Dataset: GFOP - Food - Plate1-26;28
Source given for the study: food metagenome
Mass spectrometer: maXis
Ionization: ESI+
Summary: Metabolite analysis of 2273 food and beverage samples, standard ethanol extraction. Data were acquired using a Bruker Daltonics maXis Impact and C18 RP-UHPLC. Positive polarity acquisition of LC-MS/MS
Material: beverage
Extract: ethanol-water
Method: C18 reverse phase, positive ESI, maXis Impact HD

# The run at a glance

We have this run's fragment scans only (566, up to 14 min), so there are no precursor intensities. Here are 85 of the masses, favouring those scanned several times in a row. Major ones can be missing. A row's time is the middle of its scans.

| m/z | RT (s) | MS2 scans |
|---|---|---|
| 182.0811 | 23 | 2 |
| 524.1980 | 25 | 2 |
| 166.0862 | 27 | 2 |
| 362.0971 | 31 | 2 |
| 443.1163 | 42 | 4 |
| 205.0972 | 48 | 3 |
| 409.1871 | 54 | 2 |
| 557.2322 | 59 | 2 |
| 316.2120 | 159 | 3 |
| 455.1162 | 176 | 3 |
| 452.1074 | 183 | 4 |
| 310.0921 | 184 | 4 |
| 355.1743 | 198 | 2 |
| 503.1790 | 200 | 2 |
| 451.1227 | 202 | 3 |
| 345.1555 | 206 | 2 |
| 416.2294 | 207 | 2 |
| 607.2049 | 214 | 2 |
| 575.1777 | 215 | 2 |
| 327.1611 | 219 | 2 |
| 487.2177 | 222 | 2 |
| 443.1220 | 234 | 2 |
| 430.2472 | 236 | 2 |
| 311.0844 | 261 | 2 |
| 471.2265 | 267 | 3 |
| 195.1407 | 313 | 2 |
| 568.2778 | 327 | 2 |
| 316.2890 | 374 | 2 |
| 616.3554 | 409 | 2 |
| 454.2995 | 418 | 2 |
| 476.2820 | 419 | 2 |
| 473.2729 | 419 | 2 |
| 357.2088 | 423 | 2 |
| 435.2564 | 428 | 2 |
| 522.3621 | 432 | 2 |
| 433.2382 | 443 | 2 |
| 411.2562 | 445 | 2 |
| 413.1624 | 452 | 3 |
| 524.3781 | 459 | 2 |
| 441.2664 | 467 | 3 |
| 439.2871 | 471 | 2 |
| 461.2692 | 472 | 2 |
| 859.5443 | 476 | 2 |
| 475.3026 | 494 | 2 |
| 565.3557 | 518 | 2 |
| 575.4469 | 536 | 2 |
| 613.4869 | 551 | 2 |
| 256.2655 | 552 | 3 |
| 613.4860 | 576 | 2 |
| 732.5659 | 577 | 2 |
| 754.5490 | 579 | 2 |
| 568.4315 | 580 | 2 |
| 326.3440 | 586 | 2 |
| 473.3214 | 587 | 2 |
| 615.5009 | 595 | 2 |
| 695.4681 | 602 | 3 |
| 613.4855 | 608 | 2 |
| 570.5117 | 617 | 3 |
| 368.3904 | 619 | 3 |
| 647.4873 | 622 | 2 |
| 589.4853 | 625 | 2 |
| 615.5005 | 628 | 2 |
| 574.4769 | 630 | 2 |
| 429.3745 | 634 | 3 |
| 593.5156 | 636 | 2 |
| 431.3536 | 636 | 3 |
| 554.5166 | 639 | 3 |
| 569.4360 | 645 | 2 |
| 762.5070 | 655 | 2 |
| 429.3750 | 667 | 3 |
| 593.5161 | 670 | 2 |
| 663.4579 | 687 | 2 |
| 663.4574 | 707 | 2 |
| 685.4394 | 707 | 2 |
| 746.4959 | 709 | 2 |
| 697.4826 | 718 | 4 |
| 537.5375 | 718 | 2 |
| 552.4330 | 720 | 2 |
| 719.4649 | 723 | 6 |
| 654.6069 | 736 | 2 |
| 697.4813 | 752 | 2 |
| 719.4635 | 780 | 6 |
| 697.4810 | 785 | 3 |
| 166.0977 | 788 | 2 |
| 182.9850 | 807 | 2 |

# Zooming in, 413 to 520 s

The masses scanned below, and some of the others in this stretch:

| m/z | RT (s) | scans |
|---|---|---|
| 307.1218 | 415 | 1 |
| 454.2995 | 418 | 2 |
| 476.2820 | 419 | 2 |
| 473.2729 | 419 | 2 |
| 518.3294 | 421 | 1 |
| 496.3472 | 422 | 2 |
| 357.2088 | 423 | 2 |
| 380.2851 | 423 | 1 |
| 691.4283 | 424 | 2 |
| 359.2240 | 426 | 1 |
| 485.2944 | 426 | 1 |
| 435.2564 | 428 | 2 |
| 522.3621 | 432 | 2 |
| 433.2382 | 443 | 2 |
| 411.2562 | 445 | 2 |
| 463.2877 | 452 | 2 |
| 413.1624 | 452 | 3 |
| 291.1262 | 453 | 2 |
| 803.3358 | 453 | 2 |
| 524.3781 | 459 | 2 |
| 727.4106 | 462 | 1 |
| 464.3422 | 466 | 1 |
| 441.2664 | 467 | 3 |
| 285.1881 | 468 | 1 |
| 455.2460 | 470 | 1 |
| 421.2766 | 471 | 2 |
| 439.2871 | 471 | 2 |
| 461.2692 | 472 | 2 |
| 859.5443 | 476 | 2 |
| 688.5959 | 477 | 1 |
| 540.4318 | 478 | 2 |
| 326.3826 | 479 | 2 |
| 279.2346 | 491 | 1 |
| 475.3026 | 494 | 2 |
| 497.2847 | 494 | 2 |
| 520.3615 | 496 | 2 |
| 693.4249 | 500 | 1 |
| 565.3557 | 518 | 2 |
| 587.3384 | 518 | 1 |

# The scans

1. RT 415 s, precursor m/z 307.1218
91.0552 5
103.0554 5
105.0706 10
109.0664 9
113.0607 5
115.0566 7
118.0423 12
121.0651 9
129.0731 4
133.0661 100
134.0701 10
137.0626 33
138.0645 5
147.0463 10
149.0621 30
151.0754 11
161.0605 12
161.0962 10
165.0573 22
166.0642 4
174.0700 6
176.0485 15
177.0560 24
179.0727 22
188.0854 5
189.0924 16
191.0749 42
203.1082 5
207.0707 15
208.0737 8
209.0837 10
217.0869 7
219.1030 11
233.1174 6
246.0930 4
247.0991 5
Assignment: Small ions: 105.0706 C8H9+, 91.0552 C7H7+. Candidate ion formulas, none certain: C14H19N4O2S+, score 0.11. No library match.

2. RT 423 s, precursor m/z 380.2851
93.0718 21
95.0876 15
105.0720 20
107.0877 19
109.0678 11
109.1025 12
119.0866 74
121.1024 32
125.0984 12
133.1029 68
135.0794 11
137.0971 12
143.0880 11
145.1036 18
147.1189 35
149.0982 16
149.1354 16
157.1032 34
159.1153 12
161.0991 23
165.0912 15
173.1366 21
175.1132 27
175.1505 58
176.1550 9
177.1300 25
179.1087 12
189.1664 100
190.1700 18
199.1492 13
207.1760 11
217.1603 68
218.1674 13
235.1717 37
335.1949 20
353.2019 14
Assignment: Small ions: 137.0971 C9H13O+, 119.0866 C9H11+. Formula: undetermined. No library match.

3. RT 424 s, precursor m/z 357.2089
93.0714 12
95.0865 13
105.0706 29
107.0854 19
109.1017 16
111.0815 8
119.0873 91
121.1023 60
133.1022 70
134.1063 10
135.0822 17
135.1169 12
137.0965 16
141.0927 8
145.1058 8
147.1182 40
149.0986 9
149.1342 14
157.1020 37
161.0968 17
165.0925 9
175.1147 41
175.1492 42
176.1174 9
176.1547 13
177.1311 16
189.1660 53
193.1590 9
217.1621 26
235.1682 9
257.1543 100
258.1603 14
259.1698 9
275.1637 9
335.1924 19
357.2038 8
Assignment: Small ions: 157.1020 C12H13+, 137.0965 C9H13O+, 135.1169 C10H15+, 133.1022 C10H13+, 121.1023 C9H13+, 111.0815 C7H11O+, 109.1017 C8H13+, 107.0854 C8H11+, 105.0706 C8H9+, 95.0865 C7H11+. Formula: undetermined. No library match.

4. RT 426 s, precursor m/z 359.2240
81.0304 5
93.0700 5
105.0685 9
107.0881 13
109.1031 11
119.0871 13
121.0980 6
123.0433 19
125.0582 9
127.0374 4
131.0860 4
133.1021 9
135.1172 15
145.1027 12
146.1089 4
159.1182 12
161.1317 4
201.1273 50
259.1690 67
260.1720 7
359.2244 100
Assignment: Tentative composition C22H31O4+.
Peaks:
- 93.0700 C7H9+
- 123.0433 C7H7O2+
- 131.0860 C10H11+
- 133.1021 C10H13+
- 135.1172 C10H15+
- 161.1317 C12H17+
- 201.1273 C14H17O+
- 259.1690 C17H23O2+
- 359.2244 C22H31O4+ precursor

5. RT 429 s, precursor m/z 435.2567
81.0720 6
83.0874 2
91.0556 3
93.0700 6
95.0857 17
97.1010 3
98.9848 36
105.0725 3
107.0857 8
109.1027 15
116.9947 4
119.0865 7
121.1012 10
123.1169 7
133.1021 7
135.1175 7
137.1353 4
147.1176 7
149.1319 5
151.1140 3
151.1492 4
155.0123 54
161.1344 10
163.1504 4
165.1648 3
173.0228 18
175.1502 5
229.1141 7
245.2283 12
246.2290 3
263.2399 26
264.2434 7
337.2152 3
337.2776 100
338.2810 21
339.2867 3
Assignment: Neutral losses: H3PO4 to 337.2776. Small ions: 149.1319 C11H17+, 147.1176 C11H15+, 135.1175 C10H15+, 133.1021 C10H13+, 123.1169 C9H15+, 121.1012 C9H13+, 119.0865 C9H11+, 107.0857 C8H11+, 95.0857 C7H11+, 93.0700 C7H9+. Formula: undetermined. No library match.

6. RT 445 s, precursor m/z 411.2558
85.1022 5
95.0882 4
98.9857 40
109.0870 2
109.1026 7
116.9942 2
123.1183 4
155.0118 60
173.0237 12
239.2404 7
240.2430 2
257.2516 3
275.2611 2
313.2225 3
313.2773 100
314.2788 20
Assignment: Neutral losses: H3PO4 to 313.2773. Small ions: 85.1022 C6H13+. Formula: undetermined. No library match.

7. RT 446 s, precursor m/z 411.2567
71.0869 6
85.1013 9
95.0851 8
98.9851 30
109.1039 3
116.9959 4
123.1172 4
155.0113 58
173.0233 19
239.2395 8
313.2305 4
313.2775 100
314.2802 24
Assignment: Neutral losses: H3PO4 to 313.2775. Small ions: 95.0851 C7H11+, 85.1013 C6H13+. Formula: undetermined. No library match.

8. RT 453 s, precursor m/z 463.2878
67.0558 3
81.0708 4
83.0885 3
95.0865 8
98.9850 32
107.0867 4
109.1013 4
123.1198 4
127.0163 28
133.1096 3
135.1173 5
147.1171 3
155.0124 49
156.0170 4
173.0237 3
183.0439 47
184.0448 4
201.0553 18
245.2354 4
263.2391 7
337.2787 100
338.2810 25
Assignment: Small ions: 135.1173 C10H15+, 95.0865 C7H11+. Formula: undetermined. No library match.

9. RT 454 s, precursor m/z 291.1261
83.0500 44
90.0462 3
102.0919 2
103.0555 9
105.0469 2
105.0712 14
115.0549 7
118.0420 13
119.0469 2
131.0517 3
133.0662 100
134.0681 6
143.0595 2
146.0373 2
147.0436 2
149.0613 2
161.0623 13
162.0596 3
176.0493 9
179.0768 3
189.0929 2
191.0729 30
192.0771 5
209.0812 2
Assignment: Small ions: 115.0549 C9H7+, 83.0500 C5H7O+. Formula: undetermined. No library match.

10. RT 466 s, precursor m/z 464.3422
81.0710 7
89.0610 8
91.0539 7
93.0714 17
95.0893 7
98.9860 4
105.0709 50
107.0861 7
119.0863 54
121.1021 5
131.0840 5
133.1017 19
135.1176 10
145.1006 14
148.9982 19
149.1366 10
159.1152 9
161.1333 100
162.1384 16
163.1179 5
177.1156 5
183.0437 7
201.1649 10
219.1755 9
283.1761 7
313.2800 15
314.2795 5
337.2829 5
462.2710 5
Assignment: The ion is C27H46NO5+.
Peaks:
- 81.0710 C6H9+
- 91.0539 C7H7+
- 105.0709 C8H9+
- 107.0861 C8H11+
- 119.0863 C9H11+
- 121.1021 C9H13+
- 133.1017 C10H13+
- 135.1176 C10H15+
- 145.1006 C11H13+
- 161.1333 C12H17+
- 183.0437 C12H7O2+
- 201.1649 C15H21+
- 219.1755 C15H23O+

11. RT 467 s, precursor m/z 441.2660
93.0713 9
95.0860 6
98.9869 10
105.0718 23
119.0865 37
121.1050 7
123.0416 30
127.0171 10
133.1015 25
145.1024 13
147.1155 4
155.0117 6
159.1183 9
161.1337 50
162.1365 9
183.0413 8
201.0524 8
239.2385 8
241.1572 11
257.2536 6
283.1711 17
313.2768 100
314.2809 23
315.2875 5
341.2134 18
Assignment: Tentative composition C25H38NaO5+.

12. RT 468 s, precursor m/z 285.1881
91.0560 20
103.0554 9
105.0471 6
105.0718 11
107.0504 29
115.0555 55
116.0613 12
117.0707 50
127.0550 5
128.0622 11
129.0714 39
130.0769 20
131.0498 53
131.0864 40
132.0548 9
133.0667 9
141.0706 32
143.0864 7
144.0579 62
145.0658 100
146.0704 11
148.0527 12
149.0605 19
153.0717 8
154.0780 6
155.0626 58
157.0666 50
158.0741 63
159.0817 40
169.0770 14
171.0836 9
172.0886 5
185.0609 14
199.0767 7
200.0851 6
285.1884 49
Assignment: The ion is C19H25O2+.
Peaks:
- 117.0707 C9H9+
- 127.0550 C10H7+
- 128.0622 C10H8+•
- 130.0769 C10H10+•
- 131.0498 C9H7O+
- 131.0864 C10H11+
- 141.0706 C11H9+
- 143.0864 C11H11+
- 144.0579 C10H8O+•
- 145.0658 C10H9O+
- 148.0527 C9H8O2+•
- 149.0605 C9H9O2+
- 185.0609 C12H9O2+
- 199.0767 C13H11O2+

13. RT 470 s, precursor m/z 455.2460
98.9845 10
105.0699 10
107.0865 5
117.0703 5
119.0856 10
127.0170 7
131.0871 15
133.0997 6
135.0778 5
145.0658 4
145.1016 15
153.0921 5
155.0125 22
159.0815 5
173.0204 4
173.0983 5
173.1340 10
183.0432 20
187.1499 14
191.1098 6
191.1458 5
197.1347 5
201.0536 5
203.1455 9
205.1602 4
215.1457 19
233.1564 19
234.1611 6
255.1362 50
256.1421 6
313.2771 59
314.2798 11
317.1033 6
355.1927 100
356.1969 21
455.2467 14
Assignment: Small ions: 153.0921 C9H13O2+, 145.1016 C11H13+, 119.0856 C9H11+, 117.0703 C9H9+, 107.0865 C8H11+, 105.0699 C8H9+. Formula: undetermined. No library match.

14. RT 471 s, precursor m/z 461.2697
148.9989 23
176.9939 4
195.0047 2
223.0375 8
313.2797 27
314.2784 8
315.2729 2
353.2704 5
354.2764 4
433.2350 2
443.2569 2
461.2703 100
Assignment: Candidate ion formulas, none certain: C22H41N2O6S+, score 0.15. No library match.

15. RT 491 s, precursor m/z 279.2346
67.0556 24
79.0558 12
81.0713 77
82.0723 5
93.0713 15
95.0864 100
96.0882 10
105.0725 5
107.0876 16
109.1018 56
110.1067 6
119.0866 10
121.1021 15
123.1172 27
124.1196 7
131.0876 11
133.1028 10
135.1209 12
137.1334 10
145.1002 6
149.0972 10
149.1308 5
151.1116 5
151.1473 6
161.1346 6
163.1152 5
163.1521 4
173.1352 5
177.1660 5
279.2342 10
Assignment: Small ions: 137.1334 C10H17+, 121.1021 C9H13+, 95.0864 C7H11+. Formula: undetermined. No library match.

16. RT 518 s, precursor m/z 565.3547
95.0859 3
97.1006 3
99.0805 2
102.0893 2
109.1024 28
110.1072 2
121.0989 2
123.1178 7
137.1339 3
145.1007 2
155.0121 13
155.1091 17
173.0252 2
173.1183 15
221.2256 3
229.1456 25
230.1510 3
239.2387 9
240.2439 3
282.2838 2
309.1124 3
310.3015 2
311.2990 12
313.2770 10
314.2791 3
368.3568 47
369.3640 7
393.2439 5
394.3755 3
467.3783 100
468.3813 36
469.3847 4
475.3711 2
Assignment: Neutral losses: H3PO4 to 467.3783. Small ions: 123.1178 C9H15+. Formula: undetermined. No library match.

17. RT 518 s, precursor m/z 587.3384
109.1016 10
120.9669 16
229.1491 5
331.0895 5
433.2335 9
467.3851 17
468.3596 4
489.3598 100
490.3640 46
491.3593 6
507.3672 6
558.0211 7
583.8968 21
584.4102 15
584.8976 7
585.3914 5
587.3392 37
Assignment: Neutral losses: H3PO4 to 489.3598. Small ions: 109.1016 C8H13+. Formula: undetermined. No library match.

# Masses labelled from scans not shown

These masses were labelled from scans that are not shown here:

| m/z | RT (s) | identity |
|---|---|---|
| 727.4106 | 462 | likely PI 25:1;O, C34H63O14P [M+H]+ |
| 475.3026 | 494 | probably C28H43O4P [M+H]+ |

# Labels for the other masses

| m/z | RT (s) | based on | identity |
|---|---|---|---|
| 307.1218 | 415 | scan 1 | unlabelled |
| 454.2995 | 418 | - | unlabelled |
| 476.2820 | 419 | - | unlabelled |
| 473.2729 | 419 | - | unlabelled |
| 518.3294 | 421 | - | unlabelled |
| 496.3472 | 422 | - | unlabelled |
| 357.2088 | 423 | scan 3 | unlabelled |
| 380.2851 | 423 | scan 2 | unlabelled |
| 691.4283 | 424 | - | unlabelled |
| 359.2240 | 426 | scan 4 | tentatively C22H31O4+ |
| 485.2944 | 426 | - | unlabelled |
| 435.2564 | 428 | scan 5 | unlabelled |
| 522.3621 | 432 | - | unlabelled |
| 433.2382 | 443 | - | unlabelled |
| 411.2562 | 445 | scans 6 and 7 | unlabelled |
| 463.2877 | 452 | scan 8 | unlabelled |
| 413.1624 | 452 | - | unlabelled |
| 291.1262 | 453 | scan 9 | unlabelled |
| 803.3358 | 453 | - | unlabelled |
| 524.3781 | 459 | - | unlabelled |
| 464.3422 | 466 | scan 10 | C27H46NO5+ |
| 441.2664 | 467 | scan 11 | tentatively C25H38NaO5+ |
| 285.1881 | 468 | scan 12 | C19H25O2+ |
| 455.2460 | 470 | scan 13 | unlabelled |
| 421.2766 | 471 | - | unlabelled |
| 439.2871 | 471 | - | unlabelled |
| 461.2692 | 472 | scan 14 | unlabelled |
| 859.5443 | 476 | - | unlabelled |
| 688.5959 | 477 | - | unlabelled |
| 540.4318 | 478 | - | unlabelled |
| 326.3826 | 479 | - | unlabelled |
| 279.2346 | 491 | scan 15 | unlabelled |
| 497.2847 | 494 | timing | probably [M+Na]+ of the molecule that gives 475.3026 (C28H43O4P) |
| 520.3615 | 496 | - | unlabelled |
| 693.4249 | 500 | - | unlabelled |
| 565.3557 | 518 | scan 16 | unlabelled |
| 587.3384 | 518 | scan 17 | unlabelled |

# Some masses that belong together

- At 494 s, 2 masses probably come from one molecule, C28H43O4P: 475.3026 [M+H]+ and 497.2847 [M+Na]+.